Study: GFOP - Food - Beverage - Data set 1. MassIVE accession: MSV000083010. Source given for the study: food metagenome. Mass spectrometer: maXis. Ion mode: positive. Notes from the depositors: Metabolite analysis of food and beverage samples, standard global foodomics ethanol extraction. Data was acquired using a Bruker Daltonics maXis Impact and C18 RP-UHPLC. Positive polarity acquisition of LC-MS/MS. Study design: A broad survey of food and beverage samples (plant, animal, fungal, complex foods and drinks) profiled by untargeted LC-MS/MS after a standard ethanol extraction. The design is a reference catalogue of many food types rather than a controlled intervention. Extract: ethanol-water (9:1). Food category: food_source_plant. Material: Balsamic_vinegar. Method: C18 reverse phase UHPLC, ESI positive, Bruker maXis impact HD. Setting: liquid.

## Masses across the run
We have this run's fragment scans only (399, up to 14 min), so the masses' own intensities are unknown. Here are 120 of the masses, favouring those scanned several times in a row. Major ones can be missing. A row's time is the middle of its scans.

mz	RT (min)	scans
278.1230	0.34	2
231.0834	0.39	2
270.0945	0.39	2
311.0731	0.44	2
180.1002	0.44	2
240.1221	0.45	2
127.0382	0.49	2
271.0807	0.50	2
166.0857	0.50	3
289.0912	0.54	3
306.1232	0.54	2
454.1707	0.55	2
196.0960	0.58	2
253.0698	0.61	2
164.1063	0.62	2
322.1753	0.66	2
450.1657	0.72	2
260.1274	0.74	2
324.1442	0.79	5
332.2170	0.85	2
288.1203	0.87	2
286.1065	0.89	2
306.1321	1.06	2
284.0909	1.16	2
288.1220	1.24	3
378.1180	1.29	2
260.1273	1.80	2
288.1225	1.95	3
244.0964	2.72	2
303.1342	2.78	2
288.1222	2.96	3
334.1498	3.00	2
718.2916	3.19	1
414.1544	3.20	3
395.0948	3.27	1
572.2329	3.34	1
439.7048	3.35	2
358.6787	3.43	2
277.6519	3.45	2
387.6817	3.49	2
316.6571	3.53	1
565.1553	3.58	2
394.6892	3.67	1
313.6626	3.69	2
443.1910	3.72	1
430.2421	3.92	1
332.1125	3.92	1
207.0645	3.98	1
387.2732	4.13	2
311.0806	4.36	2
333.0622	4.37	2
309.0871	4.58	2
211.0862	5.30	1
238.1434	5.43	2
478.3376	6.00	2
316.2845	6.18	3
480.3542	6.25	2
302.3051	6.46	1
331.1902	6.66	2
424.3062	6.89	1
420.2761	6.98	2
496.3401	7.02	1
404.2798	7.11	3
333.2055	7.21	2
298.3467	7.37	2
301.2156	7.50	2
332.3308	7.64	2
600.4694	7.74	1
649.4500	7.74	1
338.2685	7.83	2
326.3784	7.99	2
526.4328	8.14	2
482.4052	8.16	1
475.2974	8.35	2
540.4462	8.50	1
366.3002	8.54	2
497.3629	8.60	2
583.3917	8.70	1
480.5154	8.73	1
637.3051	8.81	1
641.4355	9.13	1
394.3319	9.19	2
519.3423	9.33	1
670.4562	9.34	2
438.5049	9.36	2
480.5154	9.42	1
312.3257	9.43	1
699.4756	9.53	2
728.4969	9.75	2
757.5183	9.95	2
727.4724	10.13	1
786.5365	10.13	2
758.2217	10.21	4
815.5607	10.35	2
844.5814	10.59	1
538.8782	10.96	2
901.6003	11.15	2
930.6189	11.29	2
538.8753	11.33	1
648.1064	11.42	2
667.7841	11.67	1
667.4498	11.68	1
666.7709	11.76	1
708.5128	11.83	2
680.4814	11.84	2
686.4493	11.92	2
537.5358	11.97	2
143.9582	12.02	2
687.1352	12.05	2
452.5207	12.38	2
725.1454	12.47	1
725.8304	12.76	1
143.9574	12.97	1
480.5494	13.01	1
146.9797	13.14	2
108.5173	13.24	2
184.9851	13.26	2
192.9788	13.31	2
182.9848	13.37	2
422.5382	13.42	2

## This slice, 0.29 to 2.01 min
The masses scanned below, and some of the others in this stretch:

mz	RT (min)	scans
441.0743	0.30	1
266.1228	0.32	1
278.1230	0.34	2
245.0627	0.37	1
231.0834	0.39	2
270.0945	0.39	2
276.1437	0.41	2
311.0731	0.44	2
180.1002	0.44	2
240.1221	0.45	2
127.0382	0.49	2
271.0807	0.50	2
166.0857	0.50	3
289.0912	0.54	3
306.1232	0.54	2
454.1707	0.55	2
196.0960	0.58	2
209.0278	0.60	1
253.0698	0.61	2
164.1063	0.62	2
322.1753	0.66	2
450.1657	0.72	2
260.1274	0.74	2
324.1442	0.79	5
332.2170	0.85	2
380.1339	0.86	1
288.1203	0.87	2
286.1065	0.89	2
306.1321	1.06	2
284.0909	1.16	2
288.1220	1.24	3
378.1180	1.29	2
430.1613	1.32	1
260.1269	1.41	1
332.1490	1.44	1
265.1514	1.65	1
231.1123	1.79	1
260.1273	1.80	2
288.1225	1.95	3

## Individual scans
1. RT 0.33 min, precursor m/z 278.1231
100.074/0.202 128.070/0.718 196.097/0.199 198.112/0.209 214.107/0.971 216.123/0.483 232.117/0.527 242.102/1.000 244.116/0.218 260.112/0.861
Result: C11H20NO7+; most likely C11H19NO7 as [M+H]+. No structure assigned. Confidence 0.98. Likely class: Carboxylic acids and derivatives.
Structure candidates for C11H19NO7 [M+H]+, most likely first:
  O=C(CN1CCCC1C(=O)O)C(O)C(O)C(O)CO (25%)
  O=C(O)C1CCCN1CC1(O)OCC(O)C(O)C1O (12%)
  N-(1-Deoxy-1-fructosyl)proline, O=C(O)C1CCCN1CC1(O)OC(CO)C(O)C1O (7%)
  O=C(O)C1CCCN1C1C(O)OC(CO)C(O)C1O (5%)
  none of these (51%)
Fragment ions:
  260.112 = C11H18NO6+ loss of H2O
  242.102 = C11H16NO5+ loss of 2 H2O
  232.117 = C10H18NO5+ loss of CH2O2
  216.123 = C10H18NO4+ loss of CH2O3
  214.107 = C10H16NO4+ loss of CH2O2 + H2O
  198.112 = C10H16NO3+ loss of CH4O4
  196.097 = C10H14NO3+
  128.070 = C6H10NO2+

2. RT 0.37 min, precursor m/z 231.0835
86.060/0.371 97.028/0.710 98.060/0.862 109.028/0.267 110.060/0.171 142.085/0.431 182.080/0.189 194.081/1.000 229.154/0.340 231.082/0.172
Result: Low-mass fragments fit 110.060 C6H8NO+, 86.060 C4H8NO+. No formula scored well. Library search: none.

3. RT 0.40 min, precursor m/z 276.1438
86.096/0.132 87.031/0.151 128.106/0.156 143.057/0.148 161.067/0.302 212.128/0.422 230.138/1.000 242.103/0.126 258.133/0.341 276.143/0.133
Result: The ion is C12H22NO6+. Confidence 1.00.
Fragment ions:
  276.143 = C12H22NO6+ precursor
  258.133 = C12H20NO5+ loss of H2O
  230.138 = C11H20NO4+ loss of CH2O2
  212.128 = C11H18NO3+ loss of CH2O2 + H2O
  128.106 = C7H14NO+
  86.096 = C5H12N+

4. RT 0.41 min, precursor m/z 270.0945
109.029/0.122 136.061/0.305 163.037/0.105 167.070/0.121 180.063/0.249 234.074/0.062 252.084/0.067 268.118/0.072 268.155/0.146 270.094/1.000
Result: Neutral losses: H2O to 252.084, 2 H2O to 234.074. No formula scored well. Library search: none.

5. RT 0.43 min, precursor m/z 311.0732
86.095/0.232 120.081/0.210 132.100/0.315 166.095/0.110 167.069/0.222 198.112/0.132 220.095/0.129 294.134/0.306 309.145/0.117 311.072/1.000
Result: Low-mass fragments fit 86.095 C5H12N+. Possible markers: 86.095 (leucine or isoleucine immonium). No formula scored well. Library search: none.

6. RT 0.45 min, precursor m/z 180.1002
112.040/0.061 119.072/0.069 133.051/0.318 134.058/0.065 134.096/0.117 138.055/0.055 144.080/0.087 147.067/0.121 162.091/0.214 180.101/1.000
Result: Neutral losses: CH2O2 to 134.096. Low-mass fragments fit 138.055 C7H8NO2+, 134.096 C9H12N+. No formula scored well. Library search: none.

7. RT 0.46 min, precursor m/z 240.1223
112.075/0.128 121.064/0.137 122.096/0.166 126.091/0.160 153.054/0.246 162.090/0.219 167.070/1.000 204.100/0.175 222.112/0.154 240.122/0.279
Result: C12H18NO4+; most likely C12H17NO4 as [M+H]+. No structure assigned. Confidence 0.87.
Fragment ions:
  240.122 = C12H18NO4+ precursor
  222.112 = C12H16NO3+ loss of H2O
  204.100 = C12H14NO2+ loss of 2 H2O
  167.070 = C9H11O3+ loss of C3H7NO
  162.090 = C10H12NO+ loss of C2H6O3
  153.054 = C8H9O3+ loss of C4H9NO
  126.091 = C7H12NO+
  122.096 = C8H12N+
  121.064 = C8H9O+
  112.075 = C6H10NO+

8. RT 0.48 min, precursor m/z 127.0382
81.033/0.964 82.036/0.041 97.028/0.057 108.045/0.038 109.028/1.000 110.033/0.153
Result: The ion is C6H7O3+. Confidence 1.00.
Fragment ions:
  109.028 = C6H5O2+ loss of H2O
  97.028 = C5H5O2+ loss of CH2O
  81.033 = C5H5O+ loss of CH2O2

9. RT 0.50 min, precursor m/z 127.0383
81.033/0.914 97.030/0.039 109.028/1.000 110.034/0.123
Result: The ion is C6H7O3+. Confidence 1.00.
Fragment ions:
  109.028 = C6H5O2+ loss of H2O
  81.033 = C5H5O+ loss of CH2O2

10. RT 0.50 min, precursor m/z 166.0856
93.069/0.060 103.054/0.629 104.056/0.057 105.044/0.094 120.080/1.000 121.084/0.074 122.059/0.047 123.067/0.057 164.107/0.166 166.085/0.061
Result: Formula C9H11NO2, ion [M+H]+. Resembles Phenylalanine (NC(Cc1ccccc1)C(=O)O) but not peak for peak; possibly an isomer. (Organic acids and derivatives / Carboxylic acids and derivatives).
Fragment ions:
  166.085 = C9H12NO2+ precursor
  120.080 = C8H10N+ loss of CH2O2
  103.054 = C8H7+ loss of CH5NO2
  93.069 = C7H9+ loss of C2H3NO2

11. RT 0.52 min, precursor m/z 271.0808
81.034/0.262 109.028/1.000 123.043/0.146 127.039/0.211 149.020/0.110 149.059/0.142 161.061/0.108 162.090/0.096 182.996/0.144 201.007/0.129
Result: Ion formula probably C12H15O7+. Confidence 0.62.
Fragment ions:
  149.059 = C9H9O2+
  127.039 = C6H7O3+
  109.028 = C6H5O2+
  81.034 = C5H5O+

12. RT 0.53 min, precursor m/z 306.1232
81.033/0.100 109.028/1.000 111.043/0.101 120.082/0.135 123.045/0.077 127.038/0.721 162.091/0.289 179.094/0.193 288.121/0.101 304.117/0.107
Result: Low-mass fragments fit 81.033 C5H5O+. No formula scored well. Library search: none.

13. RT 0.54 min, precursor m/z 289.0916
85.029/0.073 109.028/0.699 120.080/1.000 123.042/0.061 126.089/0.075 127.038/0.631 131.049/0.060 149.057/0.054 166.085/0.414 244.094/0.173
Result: Neutral losses: C6H10O5 to 127.038, C6H12O6 to 109.028. Low-mass fragments fit 120.080 C8H10N+, 85.029 C4H5O2+. Possible markers: 120.080 (phenylalanine immonium). No formula scored well. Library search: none.

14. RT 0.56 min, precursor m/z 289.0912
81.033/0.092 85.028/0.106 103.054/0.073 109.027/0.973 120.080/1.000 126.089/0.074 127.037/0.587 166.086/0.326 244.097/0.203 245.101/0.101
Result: Neutral losses: C6H10O5 to 127.037, C6H12O6 to 109.027. Low-mass fragments fit 120.080 C8H10N+, 85.028 C4H5O2+. Possible markers: 120.080 (phenylalanine immonium). No formula scored well. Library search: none.

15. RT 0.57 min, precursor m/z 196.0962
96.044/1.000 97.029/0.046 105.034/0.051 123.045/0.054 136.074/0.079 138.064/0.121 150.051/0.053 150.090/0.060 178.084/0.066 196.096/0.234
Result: The ion is C10H14NO3+. Confidence 0.99.
Structure candidates for C10H13NO3 [M+H]+, most likely first:
  5-(4-oxo-1-pyridinyl)pentanoic acid, O=C(O)CCCCn1ccc(=O)cc1 (18%)
  5-(2-oxo-1-pyridinyl)pentanoic acid, O=C(O)CCCCn1ccccc1=O (4%)
  none of these (78%)
Fragment ions:
  196.096 = C10H14NO3+ precursor
  150.090 = C9H12NO+ loss of CH2O2
  136.074 = C8H10NO+ loss of C2H4O2
  123.045 = C7H7O2+ loss of C3H7NO
  105.034 = C7H5O+ loss of C3H9NO2
  97.029 = C5H5O2+ loss of C5H9NO
  96.044 = C5H6NO+

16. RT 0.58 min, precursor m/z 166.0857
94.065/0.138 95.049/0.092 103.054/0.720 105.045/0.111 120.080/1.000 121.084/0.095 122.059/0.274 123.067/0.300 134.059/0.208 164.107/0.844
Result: C9H12NO2+; most likely C9H11NO2 as [M+H]+. No structure assigned. Confidence 0.90.
Structure candidates for C9H11NO2 [M+H]+, most likely first:
  Phenylalanine, NC(Cc1ccccc1)C(=O)O (26%)
  none of these (74%)
Fragment ions:
  134.059 = C8H8NO+ loss of CH4O
  123.067 = C7H9NO+•
  122.059 = C7H8NO+ loss of C2H4O
  120.080 = C8H10N+ loss of CH2O2
  103.054 = C8H7+ loss of CH5NO2
  95.049 = C6H7O+ loss of C3H5NO
  94.065 = C6H8N+ loss of C3H4O2

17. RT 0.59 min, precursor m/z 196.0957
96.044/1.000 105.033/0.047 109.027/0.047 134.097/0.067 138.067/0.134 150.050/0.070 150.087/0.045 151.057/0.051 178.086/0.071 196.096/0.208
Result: The ion is C10H14NO3+. Confidence 0.99.
Structure candidates for C10H13NO3 [M+H]+, most likely first:
  5-(4-oxo-1-pyridinyl)pentanoic acid, O=C(O)CCCCn1ccc(=O)cc1 (18%)
  5-(2-oxo-1-pyridinyl)pentanoic acid, O=C(O)CCCCn1ccccc1=O (4%)
  none of these (78%)
Fragment ions:
  196.096 = C10H14NO3+ precursor
  178.086 = C10H12NO2+ loss of H2O
  138.067 = C8H10O2+•
  109.027 = C6H5O2+ loss of C4H9NO
  105.033 = C7H5O+ loss of C3H9NO2
  96.044 = C5H6NO+

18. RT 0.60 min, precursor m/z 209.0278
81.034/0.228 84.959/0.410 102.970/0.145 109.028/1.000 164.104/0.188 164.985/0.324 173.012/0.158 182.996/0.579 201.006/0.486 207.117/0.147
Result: Low-mass fragments fit 109.028 C6H5O2+, 81.034 C5H5O+. No formula scored well. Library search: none.

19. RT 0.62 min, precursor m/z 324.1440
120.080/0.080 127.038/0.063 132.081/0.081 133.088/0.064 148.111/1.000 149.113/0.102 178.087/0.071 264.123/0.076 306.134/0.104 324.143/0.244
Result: C16H22NO6+; most likely C16H21NO6 as [M+H]+. No structure assigned. Confidence 0.71.
Fragment ions:
  324.143 = C16H22NO6+ precursor
  306.134 = C16H20NO5+ loss of H2O
  264.123 = C14H18NO4+ loss of C2H4O2
  148.111 = C10H14N+
  132.081 = C9H10N+
  127.038 = C6H7O3+
  120.080 = C8H10N+

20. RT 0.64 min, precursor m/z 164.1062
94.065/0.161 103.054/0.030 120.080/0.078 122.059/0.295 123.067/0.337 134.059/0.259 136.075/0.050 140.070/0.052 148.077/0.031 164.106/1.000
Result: C10H14NO+; most likely C10H13NO as [M+H]+. No structure assigned. Confidence 0.89.
Fragment ions:
  164.106 = C10H14NO+ precursor
  136.075 = C8H10NO+ loss of C2H4
  134.059 = C8H8NO+ loss of C2H6
  123.067 = C7H9NO+•
  122.059 = C7H8NO+ loss of C3H6
  120.080 = C8H10N+ loss of C2H4O
  103.054 = C8H7+ loss of C2H7NO
  94.065 = C6H8N+ loss of C4H6O

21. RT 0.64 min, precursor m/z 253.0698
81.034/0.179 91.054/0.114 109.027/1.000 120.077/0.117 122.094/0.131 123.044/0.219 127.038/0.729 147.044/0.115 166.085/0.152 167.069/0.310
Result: Ion formula probably C12H13O6+. Confidence 0.86.
Fragment ions:
  167.069 = C9H11O3+ loss of C3H2O3
  147.044 = C9H7O2+
  127.038 = C6H7O3+
  123.044 = C7H7O2+
  109.027 = C6H5O2+
  91.054 = C7H7+
  81.034 = C5H5O+

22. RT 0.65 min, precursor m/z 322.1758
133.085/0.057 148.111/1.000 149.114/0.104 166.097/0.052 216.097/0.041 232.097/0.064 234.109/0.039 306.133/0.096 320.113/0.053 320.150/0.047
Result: Ion formula probably C16H24N3O4+. Confidence 0.60.
Fragment ions:
  216.097 = C8H14N3O4+
  166.097 = C8H12N3O+
  148.111 = C10H14N+

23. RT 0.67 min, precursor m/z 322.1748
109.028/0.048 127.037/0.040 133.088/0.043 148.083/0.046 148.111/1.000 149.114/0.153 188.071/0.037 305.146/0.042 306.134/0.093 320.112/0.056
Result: Ion formula probably C16H24N3O4+. Confidence 0.60.
Fragment ions:
  148.111 = C10H14N+
  109.028 = C6H5O2+

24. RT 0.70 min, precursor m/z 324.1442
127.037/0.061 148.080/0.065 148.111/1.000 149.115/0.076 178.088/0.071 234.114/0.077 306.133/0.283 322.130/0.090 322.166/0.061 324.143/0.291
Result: C16H22NO6+; most likely C16H21NO6 as [M+H]+. No structure assigned. Confidence 0.71.
Fragment ions:
  324.143 = C16H22NO6+ precursor
  306.133 = C16H20NO5+ loss of H2O
  148.111 = C10H14N+

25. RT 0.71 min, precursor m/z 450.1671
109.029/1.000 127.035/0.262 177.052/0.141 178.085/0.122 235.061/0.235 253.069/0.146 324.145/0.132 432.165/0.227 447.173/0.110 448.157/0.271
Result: Low-mass fragments fit 109.029 C6H5O2+. No formula scored well. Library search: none.

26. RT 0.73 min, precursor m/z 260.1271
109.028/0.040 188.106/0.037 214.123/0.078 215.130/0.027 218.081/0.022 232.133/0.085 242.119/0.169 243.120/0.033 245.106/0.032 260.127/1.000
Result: Ion formula probably C15H18NO3+.

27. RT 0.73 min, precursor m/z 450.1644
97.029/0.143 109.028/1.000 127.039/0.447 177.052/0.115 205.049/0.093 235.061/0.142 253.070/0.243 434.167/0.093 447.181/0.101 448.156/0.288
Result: Low-mass fragments fit 127.039 C6H7O3+, 109.028 C6H5O2+, 97.029 C5H5O2+. Formula candidates: C24H24N3O6+, score 0.10. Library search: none.

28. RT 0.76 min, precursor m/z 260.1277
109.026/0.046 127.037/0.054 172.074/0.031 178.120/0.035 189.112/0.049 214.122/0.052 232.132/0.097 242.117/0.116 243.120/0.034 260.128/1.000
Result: The ion is C15H18NO3+.

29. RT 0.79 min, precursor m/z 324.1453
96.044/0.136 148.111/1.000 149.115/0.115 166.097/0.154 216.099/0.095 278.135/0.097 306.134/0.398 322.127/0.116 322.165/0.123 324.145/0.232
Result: Ion formula probably C16H22NO6+. A better scan would help confirm this. Confidence 0.84.
Fragment ions:
  324.145 = C16H22NO6+ precursor
  306.134 = C16H20NO5+ loss of H2O
  148.111 = C10H14N+
  96.044 = C5H6NO+

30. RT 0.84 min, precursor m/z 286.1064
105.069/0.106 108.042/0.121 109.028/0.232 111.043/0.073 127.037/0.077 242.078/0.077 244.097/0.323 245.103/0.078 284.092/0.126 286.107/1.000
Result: Ion formula probably C16H16NO4+. Confidence 0.79.
Fragment ions:
  286.107 = C16H16NO4+ precursor
  245.103 = C14H15NO3+•
  244.097 = C14H14NO3+ loss of C2H2O
  111.043 = C6H7O2+
  109.028 = C6H5O2+
  105.069 = C8H9+

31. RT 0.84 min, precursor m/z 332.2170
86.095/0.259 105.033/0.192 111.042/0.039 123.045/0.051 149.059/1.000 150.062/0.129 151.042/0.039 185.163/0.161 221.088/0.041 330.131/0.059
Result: Ion formula probably C15H30N3O5+. A better scan would help confirm this. Confidence 0.83.
Structure candidates for C15H29N3O5 [M+H]+, most likely first:
  Marimastat, CNC(=O)C(NC(=O)C(CC(C)C)C(O)C(=O)NO)C(C)(C)C (13%)
  Leu-Thr-Val, CC(C)CC(N)C(=O)NC(C(=O)NC(C(=O)O)C(C)C)C(C)O (6%)
  Leu-Val-Thr, CC(C)CC(N)C(=O)NC(C(=O)NC(C(=O)O)C(C)O)C(C)C (4%)
  Ile-Ile-Ser, CCC(C)C(N)C(=O)NC(C(=O)NC(CO)C(=O)O)C(C)CC (4%)
  none of these (73%)
Fragment ions:
  149.059 = C9H9O2+
  105.033 = C7H5O+
  86.095 = C5H12N+

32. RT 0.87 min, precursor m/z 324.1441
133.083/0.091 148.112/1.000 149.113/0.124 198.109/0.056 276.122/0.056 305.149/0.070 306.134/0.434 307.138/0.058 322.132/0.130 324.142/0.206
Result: C16H22NO6+; most likely C16H21NO6 as [M+H]+. No structure assigned. Confidence 0.71.
Fragment ions:
  324.142 = C16H22NO6+ precursor
  276.122 = C15H18NO4+ loss of CH4O2
  148.112 = C10H14N+

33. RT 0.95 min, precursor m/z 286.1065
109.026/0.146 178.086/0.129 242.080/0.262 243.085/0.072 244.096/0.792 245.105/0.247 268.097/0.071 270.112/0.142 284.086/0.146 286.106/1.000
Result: Ion formula probably C16H16NO4+. Confidence 0.79.
Fragment ions:
  286.106 = C16H16NO4+ precursor
  268.097 = C16H14NO3+ loss of H2O
  245.105 = C14H15NO3+•
  244.096 = C14H14NO3+ loss of C2H2O
  242.080 = C14H12NO3+ loss of C2H4O
  178.086 = C10H12NO2+

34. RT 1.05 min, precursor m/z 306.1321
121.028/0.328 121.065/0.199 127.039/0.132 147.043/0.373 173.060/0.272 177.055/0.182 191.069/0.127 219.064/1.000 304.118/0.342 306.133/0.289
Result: The ion is C16H20NO5+. Confidence 1.00.
Fragment ions:
  306.133 = C16H20NO5+ precursor
  219.064 = C12H11O4+ loss of C4H9NO
  191.069 = C11H11O3+
  147.043 = C9H7O2+
  127.039 = C6H7O3+
  121.065 = C8H9O+
  121.028 = C7H5O2+

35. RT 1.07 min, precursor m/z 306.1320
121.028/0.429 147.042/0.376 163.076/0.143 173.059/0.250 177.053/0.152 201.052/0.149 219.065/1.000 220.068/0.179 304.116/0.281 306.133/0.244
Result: The ion is C16H20NO5+. Confidence 1.00.
Fragment ions:
  306.133 = C16H20NO5+ precursor
  219.065 = C12H11O4+ loss of C4H9NO
  177.053 = C10H9O3+
  173.059 = C11H9O2+
  163.076 = C10H11O2+
  121.028 = C7H5O2+

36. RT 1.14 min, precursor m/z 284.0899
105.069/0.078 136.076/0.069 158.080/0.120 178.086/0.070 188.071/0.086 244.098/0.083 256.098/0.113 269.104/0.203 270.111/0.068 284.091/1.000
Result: Low-mass fragments fit 105.069 C8H9+. No formula scored well. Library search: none.

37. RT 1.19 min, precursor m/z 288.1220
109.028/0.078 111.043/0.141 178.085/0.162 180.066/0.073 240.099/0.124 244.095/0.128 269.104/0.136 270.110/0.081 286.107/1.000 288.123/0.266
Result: Level 4: C16H17NO4 | [M+H]+.
Fragment ions:
  288.123 = C16H18NO4+ precursor
  270.110 = C16H16NO3+ loss of H2O
  269.104 = C16H15NO3+•
  244.095 = C14H14NO3+ loss of C2H4O
  178.085 = C10H12NO2+
  111.043 = C6H7O2+
  109.028 = C6H5O2+

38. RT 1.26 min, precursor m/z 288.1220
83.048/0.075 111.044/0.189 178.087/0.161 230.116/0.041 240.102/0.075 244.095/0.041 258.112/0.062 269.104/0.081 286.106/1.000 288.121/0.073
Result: C16H18NO4+ fits the precursor's mass; [M+H]+ of C16H17NO4. Structure not assigned.
Fragment ions:
  288.121 = C16H18NO4+ precursor
  258.112 = C15H16NO3+ loss of CH2O
  244.095 = C14H14NO3+ loss of C2H4O
  240.102 = C15H14NO2+ loss of CH4O2
  230.116 = C14H16NO2+ loss of C2H2O2
  111.044 = C6H7O2+
  83.048 = C5H7O+

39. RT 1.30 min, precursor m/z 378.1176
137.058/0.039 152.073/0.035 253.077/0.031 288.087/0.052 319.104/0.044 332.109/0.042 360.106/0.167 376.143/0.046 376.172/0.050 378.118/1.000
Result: Neutral losses: H2O to 360.106. Formula candidates: C18H19F2N3O2P+, score 0.75. The first would be C18H18F2N3O2P as [M+H]+. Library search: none.

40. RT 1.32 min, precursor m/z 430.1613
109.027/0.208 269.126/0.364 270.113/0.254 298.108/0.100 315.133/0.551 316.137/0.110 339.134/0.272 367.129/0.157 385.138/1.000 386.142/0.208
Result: C21H24N3O7+; most likely C21H23N3O7 as [M+H]+. No structure assigned. Confidence 0.83.
Structure candidates for C21H23N3O7 [M+H]+, most likely first:
  NC1Cc2ccc(O)c(c2)Oc2ccc(cc2)CC(C(=O)O)NC(=O)C(CO)NC1=O (48%)
  NC1Cc2cc(ccc2O)-c2ccc(O)c(c2)CC(C(=O)O)NC(=O)C(CO)NC1=O (9%)
  none of these (43%)
Fragment ions:
  385.138 = C20H21N2O6+ loss of CH3NO
  367.129 = C20H19N2O5+ loss of CH5NO2
  339.134 = C19H19N2O4+ loss of C2H5NO3
  315.133 = C17H19N2O4+
  270.113 = C16H16NO3+
  269.126 = C16H17N2O2+
  109.027 = C6H5O2+

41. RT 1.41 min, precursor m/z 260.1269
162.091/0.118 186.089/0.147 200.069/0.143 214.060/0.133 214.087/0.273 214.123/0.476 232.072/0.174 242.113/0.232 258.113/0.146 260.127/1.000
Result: No formula scored well. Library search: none.

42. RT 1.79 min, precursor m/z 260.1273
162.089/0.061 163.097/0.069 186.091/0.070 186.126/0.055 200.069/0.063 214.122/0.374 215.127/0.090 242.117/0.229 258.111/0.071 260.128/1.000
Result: Neutral losses: CH2O2 to 214.122, C2H2O3 to 186.126. Formula candidates: C15H18NO3+, score 0.91. The first would be C15H17NO3 as [M+H]+. If C15H18NO3+: assigned product ions: 242.117 C15H16NO2+, 214.122 C14H16NO+, 186.091 C12H12NO+. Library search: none.

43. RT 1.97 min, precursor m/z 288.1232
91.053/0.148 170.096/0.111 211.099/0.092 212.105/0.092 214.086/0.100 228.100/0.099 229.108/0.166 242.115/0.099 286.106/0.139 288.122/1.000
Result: Ion formula probably C16H18NO4+. A better scan would help confirm this.

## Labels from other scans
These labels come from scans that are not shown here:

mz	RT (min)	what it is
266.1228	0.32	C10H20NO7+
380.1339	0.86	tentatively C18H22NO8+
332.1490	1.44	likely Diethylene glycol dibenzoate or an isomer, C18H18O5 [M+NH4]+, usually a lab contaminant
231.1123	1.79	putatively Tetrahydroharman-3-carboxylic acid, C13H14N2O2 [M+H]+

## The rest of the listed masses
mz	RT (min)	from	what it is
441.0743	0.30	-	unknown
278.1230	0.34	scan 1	probably C11H19NO7 [M+H]+
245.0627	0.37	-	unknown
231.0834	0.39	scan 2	unknown
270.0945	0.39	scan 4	unknown
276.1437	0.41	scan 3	C12H22NO6+
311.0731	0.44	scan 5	unknown
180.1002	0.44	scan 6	unknown
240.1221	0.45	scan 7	probably C12H17NO4 [M+H]+
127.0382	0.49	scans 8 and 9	C6H7O3+
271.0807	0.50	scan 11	tentatively C12H15O7+
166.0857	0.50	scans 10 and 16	tentatively Phenylalanine or an isomer, C9H11NO2 [M+H]+
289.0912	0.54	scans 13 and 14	unknown
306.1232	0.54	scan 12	unknown
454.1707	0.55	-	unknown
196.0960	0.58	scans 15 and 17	C10H14NO3+
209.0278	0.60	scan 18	unknown
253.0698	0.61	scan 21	tentatively C12H13O6+
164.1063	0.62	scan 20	probably C10H13NO [M+H]+
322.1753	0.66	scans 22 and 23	tentatively C16H24N3O4+
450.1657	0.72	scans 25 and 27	unknown
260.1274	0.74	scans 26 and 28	tentatively C15H18NO3+
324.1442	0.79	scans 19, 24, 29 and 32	probably C16H21NO6 [M+H]+
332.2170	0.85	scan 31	tentatively C15H30N3O5+
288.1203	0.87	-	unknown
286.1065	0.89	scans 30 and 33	tentatively C16H16NO4+
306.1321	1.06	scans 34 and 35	C16H20NO5+
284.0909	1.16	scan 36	unknown
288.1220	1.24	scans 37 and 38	probably C16H17NO4 [M+H]+
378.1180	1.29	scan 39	unknown
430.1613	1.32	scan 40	probably C21H23N3O7 [M+H]+
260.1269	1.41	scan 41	unknown
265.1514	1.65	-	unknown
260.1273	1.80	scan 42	unknown
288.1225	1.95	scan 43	tentatively C16H18NO4+